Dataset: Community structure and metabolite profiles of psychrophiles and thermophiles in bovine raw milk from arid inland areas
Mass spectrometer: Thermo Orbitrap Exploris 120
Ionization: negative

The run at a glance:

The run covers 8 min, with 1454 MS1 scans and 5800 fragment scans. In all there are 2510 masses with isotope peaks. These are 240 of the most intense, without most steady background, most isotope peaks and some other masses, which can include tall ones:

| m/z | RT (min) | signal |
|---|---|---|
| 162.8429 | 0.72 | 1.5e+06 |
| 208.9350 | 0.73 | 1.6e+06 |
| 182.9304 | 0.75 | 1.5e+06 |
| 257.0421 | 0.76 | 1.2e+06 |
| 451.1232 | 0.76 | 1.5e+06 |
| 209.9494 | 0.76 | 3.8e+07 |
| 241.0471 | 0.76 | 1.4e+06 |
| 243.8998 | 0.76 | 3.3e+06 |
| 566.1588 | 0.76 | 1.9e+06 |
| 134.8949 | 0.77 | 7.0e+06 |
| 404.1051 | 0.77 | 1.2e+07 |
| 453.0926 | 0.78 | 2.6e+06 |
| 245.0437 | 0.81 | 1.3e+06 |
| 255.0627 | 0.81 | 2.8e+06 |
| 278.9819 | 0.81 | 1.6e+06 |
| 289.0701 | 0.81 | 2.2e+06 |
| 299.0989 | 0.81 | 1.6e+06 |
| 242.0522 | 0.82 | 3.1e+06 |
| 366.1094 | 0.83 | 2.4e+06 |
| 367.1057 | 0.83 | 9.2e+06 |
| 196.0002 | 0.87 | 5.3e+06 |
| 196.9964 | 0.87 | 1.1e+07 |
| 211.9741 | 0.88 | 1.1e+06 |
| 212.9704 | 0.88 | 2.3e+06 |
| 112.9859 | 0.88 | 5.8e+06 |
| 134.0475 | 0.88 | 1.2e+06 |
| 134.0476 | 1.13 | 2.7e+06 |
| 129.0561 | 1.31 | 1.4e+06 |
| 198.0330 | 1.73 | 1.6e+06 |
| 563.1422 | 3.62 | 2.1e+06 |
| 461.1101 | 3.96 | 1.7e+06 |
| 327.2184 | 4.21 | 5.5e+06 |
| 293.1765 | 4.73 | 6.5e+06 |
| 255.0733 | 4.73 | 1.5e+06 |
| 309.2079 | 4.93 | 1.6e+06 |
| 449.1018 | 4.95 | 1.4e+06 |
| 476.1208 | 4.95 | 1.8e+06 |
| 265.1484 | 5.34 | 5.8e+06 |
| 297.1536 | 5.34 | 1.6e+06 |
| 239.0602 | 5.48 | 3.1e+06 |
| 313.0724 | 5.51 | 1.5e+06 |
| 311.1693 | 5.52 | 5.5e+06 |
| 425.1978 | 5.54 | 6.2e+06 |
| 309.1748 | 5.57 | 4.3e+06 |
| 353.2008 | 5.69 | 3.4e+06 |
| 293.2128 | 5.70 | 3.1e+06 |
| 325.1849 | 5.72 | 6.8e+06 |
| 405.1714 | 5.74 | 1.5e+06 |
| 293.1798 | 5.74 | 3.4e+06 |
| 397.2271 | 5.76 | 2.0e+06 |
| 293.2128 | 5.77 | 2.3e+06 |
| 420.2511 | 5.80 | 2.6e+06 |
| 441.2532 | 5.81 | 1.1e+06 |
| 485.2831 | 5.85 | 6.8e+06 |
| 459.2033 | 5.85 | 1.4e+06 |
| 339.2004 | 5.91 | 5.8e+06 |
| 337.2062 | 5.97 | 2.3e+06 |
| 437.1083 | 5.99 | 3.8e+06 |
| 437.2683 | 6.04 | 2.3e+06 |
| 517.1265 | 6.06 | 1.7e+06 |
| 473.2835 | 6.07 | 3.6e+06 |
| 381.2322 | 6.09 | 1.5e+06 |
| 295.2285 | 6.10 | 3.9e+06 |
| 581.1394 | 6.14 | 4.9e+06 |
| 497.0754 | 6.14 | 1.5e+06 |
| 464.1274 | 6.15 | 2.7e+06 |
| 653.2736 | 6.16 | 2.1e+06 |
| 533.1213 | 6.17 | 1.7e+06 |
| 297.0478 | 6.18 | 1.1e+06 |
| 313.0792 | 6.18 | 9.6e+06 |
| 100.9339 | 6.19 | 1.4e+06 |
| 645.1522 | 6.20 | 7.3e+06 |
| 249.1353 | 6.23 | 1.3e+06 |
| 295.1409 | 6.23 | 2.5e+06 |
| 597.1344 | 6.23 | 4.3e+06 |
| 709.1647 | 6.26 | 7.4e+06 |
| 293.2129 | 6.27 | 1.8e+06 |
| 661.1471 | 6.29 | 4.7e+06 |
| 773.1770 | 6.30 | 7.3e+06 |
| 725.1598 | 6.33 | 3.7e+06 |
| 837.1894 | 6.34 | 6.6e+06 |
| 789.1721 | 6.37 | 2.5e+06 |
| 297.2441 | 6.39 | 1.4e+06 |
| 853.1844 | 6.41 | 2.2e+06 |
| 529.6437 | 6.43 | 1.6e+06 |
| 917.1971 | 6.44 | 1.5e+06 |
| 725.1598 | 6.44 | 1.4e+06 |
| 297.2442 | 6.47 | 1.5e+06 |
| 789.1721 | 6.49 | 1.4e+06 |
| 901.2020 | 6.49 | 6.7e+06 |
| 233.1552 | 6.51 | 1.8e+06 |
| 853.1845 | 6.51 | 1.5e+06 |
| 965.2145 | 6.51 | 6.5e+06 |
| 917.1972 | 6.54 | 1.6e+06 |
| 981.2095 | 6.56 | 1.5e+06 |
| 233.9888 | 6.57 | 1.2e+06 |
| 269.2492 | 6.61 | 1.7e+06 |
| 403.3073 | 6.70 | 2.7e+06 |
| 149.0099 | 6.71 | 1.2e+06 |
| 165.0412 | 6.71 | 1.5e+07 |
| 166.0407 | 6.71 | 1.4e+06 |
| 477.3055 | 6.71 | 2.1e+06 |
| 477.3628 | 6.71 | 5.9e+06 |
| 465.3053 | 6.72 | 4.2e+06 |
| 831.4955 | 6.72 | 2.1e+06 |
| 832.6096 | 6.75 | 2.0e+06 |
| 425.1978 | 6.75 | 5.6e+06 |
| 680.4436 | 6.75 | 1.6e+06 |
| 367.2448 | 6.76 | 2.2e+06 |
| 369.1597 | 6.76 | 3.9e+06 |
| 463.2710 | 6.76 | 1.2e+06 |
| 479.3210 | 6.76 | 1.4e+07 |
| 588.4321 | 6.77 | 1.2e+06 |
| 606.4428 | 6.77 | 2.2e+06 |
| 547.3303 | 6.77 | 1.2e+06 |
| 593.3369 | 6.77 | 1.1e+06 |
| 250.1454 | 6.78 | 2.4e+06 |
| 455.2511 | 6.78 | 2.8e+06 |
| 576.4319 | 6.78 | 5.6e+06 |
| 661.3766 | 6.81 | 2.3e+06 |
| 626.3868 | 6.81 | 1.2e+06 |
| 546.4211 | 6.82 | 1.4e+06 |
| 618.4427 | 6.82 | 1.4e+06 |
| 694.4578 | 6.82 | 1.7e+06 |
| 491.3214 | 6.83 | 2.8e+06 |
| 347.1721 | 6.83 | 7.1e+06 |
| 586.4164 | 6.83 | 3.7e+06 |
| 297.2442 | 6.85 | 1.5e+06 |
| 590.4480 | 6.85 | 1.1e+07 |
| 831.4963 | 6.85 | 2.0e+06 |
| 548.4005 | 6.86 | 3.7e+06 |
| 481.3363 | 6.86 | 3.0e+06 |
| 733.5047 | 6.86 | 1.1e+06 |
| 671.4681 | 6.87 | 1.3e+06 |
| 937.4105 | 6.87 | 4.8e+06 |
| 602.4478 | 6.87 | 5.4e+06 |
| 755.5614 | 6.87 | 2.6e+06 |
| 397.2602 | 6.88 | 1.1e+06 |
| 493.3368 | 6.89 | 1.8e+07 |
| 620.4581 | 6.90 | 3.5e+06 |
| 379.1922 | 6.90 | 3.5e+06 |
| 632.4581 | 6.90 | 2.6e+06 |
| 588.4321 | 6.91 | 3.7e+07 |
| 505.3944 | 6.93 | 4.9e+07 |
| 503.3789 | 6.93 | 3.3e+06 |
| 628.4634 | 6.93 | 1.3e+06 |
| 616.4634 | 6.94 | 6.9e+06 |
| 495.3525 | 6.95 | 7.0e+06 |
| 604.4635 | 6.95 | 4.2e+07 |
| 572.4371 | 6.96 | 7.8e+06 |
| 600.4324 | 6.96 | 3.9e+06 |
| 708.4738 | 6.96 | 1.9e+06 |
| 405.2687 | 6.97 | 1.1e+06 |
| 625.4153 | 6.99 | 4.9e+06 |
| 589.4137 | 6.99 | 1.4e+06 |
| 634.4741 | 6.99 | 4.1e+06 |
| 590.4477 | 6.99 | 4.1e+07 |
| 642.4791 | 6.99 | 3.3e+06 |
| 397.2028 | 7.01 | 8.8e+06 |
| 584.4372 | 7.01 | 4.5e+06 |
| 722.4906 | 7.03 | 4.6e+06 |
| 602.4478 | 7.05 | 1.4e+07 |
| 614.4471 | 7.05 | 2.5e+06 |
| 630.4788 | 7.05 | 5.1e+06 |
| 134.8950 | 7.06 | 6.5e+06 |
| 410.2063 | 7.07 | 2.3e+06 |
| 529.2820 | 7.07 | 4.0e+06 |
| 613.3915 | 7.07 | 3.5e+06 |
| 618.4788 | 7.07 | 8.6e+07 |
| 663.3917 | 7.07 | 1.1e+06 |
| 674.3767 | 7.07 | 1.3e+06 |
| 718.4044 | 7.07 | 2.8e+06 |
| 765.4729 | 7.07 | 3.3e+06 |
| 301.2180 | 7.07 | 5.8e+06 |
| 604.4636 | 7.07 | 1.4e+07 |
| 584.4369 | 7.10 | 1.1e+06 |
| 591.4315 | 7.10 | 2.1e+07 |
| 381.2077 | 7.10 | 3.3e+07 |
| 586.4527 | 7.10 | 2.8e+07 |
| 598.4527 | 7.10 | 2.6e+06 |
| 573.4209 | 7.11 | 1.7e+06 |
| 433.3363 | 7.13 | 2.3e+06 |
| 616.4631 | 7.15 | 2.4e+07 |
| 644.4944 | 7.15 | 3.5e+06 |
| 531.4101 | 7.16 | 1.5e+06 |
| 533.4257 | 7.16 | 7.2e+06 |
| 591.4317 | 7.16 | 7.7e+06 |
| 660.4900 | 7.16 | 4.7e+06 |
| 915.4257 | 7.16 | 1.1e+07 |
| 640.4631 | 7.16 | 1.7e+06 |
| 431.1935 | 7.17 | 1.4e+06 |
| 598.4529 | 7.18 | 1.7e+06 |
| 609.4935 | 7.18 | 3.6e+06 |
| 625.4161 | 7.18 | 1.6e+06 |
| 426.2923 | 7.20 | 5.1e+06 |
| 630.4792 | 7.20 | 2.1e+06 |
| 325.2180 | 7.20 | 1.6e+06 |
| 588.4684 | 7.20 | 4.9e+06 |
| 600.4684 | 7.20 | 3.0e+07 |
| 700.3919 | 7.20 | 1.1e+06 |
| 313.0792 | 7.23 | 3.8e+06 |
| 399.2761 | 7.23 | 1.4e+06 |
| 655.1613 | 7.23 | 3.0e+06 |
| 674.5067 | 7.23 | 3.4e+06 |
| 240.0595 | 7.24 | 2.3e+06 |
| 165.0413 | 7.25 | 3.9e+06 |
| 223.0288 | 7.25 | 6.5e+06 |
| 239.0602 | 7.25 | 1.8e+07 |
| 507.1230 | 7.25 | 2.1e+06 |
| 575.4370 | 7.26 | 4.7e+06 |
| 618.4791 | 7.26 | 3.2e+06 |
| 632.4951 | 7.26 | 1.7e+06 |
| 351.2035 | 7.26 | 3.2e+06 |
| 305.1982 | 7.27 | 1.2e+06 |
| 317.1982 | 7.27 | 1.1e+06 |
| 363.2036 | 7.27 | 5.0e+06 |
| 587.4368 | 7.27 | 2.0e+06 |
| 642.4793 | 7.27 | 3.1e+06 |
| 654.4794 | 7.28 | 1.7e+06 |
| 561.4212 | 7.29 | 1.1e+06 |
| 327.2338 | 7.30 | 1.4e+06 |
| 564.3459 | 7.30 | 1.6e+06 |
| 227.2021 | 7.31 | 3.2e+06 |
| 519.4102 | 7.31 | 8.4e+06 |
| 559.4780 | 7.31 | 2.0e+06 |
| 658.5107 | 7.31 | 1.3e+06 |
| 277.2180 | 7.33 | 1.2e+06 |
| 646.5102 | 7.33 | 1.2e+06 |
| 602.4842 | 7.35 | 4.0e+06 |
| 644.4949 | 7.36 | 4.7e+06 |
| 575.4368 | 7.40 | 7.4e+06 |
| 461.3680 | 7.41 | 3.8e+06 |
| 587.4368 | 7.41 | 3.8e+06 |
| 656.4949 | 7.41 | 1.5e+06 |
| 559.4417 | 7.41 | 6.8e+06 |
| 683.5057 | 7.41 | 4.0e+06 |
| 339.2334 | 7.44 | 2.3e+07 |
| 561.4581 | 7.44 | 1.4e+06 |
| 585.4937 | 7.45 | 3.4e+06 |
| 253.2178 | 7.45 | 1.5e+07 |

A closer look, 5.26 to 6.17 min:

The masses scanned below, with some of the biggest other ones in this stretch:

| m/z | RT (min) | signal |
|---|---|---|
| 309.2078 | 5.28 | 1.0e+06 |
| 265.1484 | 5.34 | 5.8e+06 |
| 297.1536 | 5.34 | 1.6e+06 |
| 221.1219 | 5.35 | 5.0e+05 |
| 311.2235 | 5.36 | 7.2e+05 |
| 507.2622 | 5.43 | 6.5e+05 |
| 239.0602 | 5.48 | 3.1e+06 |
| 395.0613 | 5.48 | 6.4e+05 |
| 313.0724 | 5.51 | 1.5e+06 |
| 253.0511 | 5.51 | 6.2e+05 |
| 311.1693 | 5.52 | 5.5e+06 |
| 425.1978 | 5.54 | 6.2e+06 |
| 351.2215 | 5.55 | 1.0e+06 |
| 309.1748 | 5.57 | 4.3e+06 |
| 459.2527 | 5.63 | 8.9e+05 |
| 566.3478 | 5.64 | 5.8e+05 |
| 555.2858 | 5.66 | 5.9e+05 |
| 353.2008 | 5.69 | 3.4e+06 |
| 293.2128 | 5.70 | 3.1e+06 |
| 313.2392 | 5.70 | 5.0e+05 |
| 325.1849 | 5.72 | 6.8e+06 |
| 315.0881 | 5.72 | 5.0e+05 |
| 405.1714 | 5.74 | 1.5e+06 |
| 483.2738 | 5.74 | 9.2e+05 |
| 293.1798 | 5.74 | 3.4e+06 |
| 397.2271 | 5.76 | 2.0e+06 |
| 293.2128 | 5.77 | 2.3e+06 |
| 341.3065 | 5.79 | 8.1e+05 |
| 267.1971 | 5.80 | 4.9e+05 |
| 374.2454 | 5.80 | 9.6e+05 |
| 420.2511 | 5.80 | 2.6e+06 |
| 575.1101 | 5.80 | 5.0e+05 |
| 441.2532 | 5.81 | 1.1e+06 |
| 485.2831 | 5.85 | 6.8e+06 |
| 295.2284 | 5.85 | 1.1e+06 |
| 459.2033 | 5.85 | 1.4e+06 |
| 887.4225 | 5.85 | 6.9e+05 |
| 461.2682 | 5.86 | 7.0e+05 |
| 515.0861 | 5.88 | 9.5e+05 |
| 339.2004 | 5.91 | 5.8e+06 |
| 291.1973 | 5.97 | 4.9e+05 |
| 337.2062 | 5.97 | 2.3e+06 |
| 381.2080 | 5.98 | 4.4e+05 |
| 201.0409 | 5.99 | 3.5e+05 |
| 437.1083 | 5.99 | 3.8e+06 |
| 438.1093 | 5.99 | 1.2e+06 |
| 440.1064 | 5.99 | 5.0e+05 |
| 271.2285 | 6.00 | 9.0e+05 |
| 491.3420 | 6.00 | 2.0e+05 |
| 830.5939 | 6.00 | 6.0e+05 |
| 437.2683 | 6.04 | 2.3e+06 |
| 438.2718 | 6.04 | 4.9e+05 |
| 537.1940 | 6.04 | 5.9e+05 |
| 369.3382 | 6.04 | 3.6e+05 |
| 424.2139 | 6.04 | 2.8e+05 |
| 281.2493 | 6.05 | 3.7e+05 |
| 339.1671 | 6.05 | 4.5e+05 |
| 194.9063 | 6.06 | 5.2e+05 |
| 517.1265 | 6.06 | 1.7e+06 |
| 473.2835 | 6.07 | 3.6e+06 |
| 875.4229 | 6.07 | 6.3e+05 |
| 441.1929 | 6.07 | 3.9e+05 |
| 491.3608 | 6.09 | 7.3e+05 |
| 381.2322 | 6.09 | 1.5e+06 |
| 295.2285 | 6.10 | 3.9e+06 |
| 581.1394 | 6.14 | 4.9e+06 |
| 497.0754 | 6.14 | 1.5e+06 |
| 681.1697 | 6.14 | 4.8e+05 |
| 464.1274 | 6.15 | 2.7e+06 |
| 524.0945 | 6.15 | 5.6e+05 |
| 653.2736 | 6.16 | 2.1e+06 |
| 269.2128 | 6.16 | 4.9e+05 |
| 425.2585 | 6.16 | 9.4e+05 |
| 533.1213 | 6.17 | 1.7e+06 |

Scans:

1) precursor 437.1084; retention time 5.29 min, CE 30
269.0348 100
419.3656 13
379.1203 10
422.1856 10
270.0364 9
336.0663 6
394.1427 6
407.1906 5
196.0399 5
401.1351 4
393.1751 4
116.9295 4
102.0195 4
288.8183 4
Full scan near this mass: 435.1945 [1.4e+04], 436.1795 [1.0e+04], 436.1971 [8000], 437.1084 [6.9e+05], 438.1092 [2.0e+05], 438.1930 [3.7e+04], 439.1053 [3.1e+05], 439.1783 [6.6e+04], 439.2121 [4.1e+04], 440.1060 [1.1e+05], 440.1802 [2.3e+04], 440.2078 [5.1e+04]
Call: Unknown.

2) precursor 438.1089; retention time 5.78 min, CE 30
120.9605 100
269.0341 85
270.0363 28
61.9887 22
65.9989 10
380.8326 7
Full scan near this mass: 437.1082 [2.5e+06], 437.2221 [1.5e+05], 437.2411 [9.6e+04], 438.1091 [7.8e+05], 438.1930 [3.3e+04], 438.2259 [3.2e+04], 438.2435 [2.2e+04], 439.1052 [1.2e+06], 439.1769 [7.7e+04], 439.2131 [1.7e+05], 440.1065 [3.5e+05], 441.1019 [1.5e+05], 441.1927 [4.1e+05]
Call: The ion is best explained as C16H24NO11S-.
Annotated peaks:
- m/z 65.9989 C3NO-
- m/z 120.9605 C2HO4S-
- m/z 269.0341 C8H13O8S- (C8H11NO3 lost)

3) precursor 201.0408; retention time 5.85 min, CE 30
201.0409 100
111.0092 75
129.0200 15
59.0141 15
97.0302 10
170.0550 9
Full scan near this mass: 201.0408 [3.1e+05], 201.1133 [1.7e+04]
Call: Composition C8H9O6-; not identified further.
Annotated peaks:
- m/z 59.0141 C2H3O2- (C6H6O4 lost)
- m/z 97.0302 C5H5O2- (C3H4O4 lost)
- m/z 111.0092 C5H3O3- (C3H6O3 lost)
- m/z 129.0200 C5H5O4- (C3H4O2 lost)
- m/z 201.0409 C8H9O6- precursor

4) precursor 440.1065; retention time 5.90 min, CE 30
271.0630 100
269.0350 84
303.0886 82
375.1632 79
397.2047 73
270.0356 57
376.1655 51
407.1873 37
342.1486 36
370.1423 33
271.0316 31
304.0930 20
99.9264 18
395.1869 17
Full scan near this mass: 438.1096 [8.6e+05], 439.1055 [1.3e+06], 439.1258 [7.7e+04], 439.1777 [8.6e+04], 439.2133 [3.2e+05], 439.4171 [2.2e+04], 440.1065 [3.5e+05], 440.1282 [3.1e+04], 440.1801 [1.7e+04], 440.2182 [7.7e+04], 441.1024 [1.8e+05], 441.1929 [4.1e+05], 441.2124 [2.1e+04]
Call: Candidate ion formulas, none certain: C19H23ClN3O5S-, score 0.11.

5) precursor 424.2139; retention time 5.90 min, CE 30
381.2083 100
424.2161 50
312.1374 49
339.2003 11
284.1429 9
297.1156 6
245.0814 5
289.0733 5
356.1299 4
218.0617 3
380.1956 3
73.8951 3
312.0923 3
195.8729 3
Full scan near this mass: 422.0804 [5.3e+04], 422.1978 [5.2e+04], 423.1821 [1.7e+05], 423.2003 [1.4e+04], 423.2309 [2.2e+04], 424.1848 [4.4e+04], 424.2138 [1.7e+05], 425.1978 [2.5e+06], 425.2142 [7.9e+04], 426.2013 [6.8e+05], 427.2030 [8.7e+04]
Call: Best ion formula, uncertain: C25H30NO5-.
Annotated peaks:
- m/z 312.1374 C19H20O4-•
- m/z 381.2083 C24H29O4- (HNCO lost)
- m/z 424.2161 C25H30NO5- precursor

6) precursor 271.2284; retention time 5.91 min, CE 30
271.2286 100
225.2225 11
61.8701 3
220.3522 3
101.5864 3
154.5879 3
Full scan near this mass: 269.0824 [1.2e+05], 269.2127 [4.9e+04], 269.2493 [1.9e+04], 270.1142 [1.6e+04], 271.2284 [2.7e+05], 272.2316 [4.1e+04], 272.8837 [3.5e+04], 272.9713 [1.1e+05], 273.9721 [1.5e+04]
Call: Composition C16H31O3-; not identified further. This scan alone may not settle the call.

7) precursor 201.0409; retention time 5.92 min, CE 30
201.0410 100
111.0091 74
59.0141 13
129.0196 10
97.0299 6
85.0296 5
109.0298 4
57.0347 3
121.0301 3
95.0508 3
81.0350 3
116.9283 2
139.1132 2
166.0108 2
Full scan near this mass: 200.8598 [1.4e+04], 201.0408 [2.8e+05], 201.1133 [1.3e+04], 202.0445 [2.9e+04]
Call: Composition C8H9O6-; not identified further.
Annotated peaks:
- m/z 57.0347 C3H5O- (C5H4O5 lost)
- m/z 59.0141 C2H3O2- (C6H6O4 lost)
- m/z 85.0296 C4H5O2- (C4H4O4 lost)
- m/z 97.0299 C5H5O2- (C3H4O4 lost)
- m/z 109.0298 C6H5O2- (C2H4O4 lost)
- m/z 111.0091 C5H3O3- (C3H6O3 lost)
- m/z 121.0301 C7H5O2- (CH4O4 lost)
- m/z 129.0196 C5H5O4- (C3H4O2 lost)
- m/z 201.0410 C8H9O6- precursor

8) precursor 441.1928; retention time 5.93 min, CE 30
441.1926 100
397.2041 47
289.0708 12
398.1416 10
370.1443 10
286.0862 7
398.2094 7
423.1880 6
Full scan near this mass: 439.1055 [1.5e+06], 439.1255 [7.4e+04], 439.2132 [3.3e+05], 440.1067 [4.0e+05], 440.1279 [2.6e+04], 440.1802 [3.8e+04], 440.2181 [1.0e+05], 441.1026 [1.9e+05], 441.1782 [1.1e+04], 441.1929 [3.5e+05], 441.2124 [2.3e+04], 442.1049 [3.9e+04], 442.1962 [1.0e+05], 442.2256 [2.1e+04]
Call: Composition C25H29O7-; not identified further.
Annotated peaks:
- m/z 286.0862 C16H14O5-•
- m/z 370.1443 C21H22O6-•
- m/z 397.2041 C24H29O5- (CO2 lost)
- m/z 441.1926 C25H29O7- precursor

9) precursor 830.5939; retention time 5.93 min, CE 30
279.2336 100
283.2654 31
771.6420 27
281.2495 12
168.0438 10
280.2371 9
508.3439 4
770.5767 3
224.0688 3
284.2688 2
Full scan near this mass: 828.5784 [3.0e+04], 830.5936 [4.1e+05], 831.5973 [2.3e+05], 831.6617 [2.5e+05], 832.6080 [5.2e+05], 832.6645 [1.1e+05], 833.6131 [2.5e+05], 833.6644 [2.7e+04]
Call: Fragments are those of a phosphatidylcholine. Mass fits PC 36:2, C44H84NO8P, as [M+HCOO]-.
Annotated peaks:
- m/z 168.0438 C4H11NO4P-
- m/z 279.2336 C18H31O2-
- m/z 281.2495 C18H33O2-
- m/z 283.2654 C18H35O2-
- m/z 508.3439 C25H51NO7P-

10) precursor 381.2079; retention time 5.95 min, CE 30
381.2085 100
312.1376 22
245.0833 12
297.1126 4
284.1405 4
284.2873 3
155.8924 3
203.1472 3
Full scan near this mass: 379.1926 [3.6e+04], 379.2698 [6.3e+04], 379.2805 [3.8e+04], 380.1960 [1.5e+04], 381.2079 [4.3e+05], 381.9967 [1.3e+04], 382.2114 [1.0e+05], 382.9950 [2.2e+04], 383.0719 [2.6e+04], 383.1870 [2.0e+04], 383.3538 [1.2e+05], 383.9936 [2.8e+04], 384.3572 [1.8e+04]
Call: C24H29O4-; most likely C24H30O4 as [M-H]-. No structure assigned.
Annotated peaks:
- m/z 245.0833 C14H13O4- (C10H16 lost)
- m/z 312.1376 C19H20O4-•
- m/z 381.2085 C24H29O4- precursor

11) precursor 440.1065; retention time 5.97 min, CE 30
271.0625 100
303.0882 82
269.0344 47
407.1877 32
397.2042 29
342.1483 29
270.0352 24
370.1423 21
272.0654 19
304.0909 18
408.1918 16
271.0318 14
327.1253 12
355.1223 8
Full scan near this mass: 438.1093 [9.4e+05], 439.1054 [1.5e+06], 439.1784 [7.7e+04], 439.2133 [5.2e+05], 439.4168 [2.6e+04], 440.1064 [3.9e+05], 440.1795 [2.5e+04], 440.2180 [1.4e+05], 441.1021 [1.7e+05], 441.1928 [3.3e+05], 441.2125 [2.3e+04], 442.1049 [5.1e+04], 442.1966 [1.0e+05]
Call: Candidate ion formulas, none certain: C19H23ClN3O5S-, score 0.11.

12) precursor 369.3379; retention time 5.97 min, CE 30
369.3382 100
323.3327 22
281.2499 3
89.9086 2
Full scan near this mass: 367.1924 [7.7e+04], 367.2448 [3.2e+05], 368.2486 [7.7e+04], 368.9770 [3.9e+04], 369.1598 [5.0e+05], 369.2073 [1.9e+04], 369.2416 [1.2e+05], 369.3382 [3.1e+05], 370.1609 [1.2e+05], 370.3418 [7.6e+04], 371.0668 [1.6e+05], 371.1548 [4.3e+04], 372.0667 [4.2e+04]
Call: Composition C23H45O3-; not identified further. Likely class: Fatty Acyls.
Annotated peaks:
- m/z 281.2499 C18H33O2- (C5H12O lost)
- m/z 323.3327 C22H43O- (CH2O2 lost)
- m/z 369.3382 C23H45O3- precursor

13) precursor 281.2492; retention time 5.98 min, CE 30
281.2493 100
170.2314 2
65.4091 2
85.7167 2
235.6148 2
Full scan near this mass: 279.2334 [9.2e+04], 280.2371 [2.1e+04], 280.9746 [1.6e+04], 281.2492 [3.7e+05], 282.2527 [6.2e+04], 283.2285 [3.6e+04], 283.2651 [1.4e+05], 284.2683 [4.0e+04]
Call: Composition C18H33O2-; not identified further. This scan alone may not settle the call.

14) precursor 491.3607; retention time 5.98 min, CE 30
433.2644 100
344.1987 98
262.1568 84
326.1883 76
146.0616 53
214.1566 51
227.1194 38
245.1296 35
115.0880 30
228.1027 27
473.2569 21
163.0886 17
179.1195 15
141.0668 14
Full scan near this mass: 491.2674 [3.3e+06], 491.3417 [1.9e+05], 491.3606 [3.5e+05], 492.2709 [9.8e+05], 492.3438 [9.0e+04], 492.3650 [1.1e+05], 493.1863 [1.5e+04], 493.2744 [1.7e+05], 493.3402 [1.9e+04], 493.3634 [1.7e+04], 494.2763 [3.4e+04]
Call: Not annotated. The spectrum may be mixed.

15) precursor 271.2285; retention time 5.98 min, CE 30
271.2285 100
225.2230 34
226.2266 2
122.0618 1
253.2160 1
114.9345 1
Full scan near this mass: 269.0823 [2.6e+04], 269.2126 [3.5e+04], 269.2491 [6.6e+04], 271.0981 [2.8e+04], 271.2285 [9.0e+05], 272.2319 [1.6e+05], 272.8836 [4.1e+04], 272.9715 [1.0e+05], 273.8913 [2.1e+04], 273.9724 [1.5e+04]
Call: Composition C16H31O3-; not identified further. Likely class: Fatty Acyls.
Annotated peaks:
- m/z 225.2230 C15H29O- (CH2O2 lost)
- m/z 271.2285 C16H31O3- precursor

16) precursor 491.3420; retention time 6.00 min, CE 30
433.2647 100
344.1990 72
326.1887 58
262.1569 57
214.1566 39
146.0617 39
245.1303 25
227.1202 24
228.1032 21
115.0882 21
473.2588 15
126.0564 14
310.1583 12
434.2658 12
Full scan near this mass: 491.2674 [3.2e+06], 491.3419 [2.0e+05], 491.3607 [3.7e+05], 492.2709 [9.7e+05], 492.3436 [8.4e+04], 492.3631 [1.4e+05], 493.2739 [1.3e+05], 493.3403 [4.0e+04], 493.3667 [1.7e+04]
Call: Unknown. The spectrum may be mixed.

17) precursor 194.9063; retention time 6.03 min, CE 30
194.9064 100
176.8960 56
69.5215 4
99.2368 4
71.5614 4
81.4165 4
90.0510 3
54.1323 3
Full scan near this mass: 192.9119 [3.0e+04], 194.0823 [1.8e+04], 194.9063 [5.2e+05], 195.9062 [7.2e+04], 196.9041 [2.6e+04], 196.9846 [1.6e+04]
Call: Likely inorganic or metal-containing ion. This scan alone may not settle the call.

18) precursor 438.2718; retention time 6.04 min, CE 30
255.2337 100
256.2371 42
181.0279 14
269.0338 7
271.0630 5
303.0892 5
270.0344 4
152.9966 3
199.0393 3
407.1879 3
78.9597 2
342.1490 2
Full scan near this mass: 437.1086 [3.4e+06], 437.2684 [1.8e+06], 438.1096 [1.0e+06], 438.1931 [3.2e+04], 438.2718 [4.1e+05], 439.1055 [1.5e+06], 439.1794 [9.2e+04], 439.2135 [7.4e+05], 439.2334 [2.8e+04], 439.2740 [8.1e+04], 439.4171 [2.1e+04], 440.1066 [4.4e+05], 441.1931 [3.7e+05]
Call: Probably LPA 18:0, C21H43O7P, as [M-H]-. What was isolated is the M+1 isotope of that ion. The spectrum may be mixed.

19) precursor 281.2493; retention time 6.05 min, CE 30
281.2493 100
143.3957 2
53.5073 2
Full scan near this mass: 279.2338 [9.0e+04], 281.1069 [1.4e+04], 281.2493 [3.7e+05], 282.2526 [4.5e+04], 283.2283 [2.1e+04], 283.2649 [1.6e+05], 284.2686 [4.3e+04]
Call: Composition C18H33O2-; not identified further. This scan alone may not settle the call.

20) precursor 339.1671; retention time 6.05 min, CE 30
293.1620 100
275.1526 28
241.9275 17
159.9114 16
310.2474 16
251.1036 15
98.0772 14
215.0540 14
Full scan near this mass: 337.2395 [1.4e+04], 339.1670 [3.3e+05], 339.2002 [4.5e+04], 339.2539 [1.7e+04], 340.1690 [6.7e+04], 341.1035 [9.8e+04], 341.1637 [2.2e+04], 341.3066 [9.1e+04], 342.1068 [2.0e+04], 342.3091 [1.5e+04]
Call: Candidate ion formulas, none certain: C14H27O9-, score 0.56. Precursor loses CH2O2 to 293.1620.

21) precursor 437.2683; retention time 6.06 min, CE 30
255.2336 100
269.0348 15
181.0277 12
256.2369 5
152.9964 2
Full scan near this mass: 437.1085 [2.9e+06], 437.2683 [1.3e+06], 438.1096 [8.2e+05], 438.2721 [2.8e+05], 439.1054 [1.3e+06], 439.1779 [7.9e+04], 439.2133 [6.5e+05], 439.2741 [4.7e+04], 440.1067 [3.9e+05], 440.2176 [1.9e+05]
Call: C21H42O7P-; most likely C21H43O7P as [M-H]-. No structure assigned. The spectrum may be mixed.
Structure candidates for C21H43O7P [M-H]-, most likely first:
- CCCCCCCCCCCCCCCC(=O)OCC(O)COP(=O)(O)OCC (0.28)
- CCCCCCCCCCCCCCCC(=O)OCC(O)COP(=O)(OC)OC (0.06)
- none of these (0.66)
Annotated peaks:
- m/z 181.0277 C5H10O5P-
- m/z 255.2336 C16H31O2- (C5H11O5P lost)

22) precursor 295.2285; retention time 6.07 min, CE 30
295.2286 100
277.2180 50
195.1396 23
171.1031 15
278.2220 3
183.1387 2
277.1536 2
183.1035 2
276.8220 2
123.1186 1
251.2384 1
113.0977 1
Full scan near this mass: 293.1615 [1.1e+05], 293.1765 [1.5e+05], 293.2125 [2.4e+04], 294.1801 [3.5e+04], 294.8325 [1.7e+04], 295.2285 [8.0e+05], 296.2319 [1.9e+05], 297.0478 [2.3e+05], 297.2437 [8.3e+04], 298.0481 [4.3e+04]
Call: Composition C18H31O3-; not identified further. Likely class: Fatty Acyls.
Annotated peaks:
- m/z 171.1031 C9H15O3- (C9H16 lost)
- m/z 183.1387 C11H19O2- (C7H12O lost)
- m/z 195.1396 C12H19O2- (C6H12O lost)
- m/z 277.2180 C18H29O2- (H2O lost)
- m/z 295.2286 C18H31O3- precursor

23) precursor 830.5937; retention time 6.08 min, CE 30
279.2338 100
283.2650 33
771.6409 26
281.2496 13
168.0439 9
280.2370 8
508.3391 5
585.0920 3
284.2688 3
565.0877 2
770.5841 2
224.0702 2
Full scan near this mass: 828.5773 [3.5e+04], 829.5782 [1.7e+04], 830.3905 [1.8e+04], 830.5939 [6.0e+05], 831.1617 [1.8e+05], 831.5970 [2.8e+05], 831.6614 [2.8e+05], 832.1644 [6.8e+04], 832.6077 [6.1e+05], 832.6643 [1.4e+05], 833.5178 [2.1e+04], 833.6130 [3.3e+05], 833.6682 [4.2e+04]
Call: C45H85NO10P-; most likely C44H84NO8P as [M+HCOO]-. No structure assigned. Likely class: Glycerophospholipids.
Annotated peaks:
- m/z 168.0439 C4H11NO4P-
- m/z 279.2338 C18H31O2-
- m/z 281.2496 C18H33O2-
- m/z 283.2650 C18H35O2-

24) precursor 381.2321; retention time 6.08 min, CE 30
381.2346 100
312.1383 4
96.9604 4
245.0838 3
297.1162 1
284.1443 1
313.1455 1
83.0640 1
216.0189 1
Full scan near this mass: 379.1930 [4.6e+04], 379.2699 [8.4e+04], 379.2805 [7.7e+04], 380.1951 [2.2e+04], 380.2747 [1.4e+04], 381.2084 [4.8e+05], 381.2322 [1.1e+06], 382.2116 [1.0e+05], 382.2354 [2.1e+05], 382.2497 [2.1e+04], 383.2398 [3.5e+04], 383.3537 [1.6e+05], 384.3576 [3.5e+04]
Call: Best ion formula, uncertain: C18H37O6S-. This scan alone may not settle the call.

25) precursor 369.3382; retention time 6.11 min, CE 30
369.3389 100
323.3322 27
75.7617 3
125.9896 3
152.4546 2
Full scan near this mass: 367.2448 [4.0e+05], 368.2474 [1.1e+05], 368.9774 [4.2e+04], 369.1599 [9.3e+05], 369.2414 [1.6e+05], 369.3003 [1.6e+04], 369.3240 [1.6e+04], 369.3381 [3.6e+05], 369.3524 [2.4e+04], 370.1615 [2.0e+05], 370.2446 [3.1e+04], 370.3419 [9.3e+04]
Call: Composition C23H45O3-; not identified further. This scan alone may not settle the call. The spectrum may be mixed.
Annotated peaks:
- m/z 323.3322 C22H43O- (CH2O2 lost)
- m/z 369.3389 C23H45O3- precursor

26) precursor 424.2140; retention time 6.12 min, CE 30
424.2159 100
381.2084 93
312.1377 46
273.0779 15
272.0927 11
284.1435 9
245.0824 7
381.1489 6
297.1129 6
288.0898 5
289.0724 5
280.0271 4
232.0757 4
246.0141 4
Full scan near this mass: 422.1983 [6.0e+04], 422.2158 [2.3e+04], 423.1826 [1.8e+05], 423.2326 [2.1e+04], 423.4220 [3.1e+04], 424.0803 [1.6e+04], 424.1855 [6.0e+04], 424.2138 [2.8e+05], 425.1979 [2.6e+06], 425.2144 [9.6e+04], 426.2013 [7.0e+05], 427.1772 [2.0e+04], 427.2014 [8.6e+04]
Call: Best ion formula, uncertain: C25H30NO5-.
Annotated peaks:
- m/z 245.0824 C14H13O4- (C11H17NO lost)
- m/z 272.0927 C15H14NO4- (C10H16O lost)
- m/z 273.0779 C15H13O5- (C10H17N lost)
- m/z 297.1129 C18H17O4- (C7H13NO lost)
- m/z 312.1377 C19H20O4-•
- m/z 381.2084 C24H29O4- (HNCO lost)
- m/z 424.2159 C25H30NO5- precursor

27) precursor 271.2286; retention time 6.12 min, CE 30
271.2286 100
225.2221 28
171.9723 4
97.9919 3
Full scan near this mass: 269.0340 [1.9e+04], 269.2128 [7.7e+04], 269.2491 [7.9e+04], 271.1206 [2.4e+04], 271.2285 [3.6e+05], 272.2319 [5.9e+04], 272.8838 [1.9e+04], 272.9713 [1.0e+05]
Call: Composition C16H31O3-; not identified further.
Annotated peaks:
- m/z 225.2221 C15H29O- (CH2O2 lost)
- m/z 271.2286 C16H31O3- precursor

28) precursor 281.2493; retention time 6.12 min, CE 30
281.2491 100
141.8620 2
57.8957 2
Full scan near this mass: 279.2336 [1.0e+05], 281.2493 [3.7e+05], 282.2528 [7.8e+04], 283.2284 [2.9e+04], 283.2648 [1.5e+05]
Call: Composition C18H33O2-; not identified further. This scan alone may not settle the call.

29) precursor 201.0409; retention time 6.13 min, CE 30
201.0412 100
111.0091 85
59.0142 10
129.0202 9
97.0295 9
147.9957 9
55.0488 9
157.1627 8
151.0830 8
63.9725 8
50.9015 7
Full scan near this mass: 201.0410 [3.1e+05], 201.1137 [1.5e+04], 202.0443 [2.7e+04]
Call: Composition C8H9O6-; not identified further.
Structure candidates for C8H10O6 [M-H]-, most likely first:
- 3-ethoxycarbonylpent-2-enedioic acid, CCOC(=O)C(=CC(=O)O)CC(=O)O (0.17)
- none of these (0.83)
Annotated peaks:
- m/z 59.0142 C2H3O2- (C6H6O4 lost)
- m/z 97.0295 C5H5O2- (C3H4O4 lost)
- m/z 111.0091 C5H3O3- (C3H6O3 lost)
- m/z 129.0202 C5H5O4- (C3H4O2 lost)
- m/z 201.0412 C8H9O6- precursor

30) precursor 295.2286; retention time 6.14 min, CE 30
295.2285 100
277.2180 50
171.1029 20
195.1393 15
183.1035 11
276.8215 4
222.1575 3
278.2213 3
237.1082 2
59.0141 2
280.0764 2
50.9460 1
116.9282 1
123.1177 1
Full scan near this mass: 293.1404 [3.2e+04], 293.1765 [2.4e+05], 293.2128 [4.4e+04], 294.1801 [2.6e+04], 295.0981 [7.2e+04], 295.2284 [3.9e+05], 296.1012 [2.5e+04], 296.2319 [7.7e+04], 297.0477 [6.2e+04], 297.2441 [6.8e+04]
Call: Composition C18H31O3-; not identified further. Likely class: Fatty Acyls.
Annotated peaks:
- m/z 59.0141 C2H3O2-
- m/z 171.1029 C9H15O3- (C9H16 lost)
- m/z 183.1035 C10H15O3- (C8H16 lost)
- m/z 195.1393 C12H19O2- (C6H12O lost)
- m/z 277.2180 C18H29O2- (H2O lost)
- m/z 295.2285 C18H31O3- precursor

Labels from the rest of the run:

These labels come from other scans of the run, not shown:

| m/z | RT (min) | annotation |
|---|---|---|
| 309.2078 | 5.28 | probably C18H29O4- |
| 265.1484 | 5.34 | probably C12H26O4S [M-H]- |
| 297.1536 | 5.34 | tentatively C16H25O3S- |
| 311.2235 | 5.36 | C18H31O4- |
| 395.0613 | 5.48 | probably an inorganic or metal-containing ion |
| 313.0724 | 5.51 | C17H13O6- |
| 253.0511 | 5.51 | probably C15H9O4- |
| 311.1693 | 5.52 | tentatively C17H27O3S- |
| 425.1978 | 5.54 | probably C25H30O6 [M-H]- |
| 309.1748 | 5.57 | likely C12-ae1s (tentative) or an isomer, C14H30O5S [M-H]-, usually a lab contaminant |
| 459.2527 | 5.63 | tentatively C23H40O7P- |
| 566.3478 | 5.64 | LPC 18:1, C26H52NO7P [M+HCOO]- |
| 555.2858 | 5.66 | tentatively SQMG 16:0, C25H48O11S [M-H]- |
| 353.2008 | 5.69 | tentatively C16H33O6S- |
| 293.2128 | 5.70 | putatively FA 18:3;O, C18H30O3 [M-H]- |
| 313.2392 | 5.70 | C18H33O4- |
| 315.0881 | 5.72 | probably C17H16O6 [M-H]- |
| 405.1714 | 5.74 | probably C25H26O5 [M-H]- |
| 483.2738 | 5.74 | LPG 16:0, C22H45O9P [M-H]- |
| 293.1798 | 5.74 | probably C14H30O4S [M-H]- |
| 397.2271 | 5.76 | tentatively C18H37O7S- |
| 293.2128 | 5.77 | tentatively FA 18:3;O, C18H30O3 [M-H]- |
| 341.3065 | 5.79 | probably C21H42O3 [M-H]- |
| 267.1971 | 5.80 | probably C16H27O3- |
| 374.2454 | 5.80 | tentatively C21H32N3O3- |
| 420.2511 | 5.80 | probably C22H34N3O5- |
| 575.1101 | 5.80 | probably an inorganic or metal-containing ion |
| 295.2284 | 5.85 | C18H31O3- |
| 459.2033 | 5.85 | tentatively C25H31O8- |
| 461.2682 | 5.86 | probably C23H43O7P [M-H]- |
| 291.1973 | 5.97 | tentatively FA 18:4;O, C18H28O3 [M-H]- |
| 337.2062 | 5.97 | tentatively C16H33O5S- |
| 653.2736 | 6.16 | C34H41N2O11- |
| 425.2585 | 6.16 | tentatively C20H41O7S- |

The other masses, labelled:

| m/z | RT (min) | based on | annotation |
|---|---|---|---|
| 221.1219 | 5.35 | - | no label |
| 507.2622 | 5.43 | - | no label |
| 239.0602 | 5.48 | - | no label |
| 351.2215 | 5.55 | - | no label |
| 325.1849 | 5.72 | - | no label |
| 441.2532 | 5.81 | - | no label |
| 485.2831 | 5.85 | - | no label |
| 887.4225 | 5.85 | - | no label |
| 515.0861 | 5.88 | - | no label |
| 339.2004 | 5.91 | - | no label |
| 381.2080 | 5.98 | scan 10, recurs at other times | probably C24H30O4 [M-H]- (perhaps background, or a peak's tail) |
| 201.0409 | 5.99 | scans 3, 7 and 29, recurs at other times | C8H9O6- (perhaps background, or a peak's tail) |
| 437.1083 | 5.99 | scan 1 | no label |
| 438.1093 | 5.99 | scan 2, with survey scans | probably an isotope peak of 437.1083, and not the ion that its scan alone suggests |
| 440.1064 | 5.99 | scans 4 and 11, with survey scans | probably an isotope peak of 437.1083 |
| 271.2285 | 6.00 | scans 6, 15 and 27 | probably C16H31O3- |
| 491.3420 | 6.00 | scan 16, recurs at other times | no label (perhaps background, or a peak's tail) |
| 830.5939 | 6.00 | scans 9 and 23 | PC 36:2, C44H84NO8P [M+HCOO]- |
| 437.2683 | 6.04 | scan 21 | probably C21H43O7P [M-H]- (the spectrum may be mixed) |
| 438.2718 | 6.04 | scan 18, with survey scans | probably an isotope peak of 437.2683 |
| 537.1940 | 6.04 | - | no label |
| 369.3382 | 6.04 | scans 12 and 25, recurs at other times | C23H45O3- (perhaps background, or a peak's tail) |
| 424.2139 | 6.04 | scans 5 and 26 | tentatively C25H30NO5- |
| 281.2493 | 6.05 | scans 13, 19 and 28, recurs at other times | probably C18H33O2- (perhaps background, or a peak's tail) |
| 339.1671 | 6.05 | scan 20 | no label |
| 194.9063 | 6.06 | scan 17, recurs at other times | probably an inorganic or metal-containing ion (perhaps background, or a peak's tail) |
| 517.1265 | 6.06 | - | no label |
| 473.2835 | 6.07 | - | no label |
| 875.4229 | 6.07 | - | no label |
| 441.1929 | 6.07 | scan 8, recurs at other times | C25H29O7- (perhaps background, or a peak's tail) |
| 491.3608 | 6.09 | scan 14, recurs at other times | no label (perhaps background, or a peak's tail) |
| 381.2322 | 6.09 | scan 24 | tentatively C18H37O6S- |
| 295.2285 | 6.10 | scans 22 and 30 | C18H31O3- |
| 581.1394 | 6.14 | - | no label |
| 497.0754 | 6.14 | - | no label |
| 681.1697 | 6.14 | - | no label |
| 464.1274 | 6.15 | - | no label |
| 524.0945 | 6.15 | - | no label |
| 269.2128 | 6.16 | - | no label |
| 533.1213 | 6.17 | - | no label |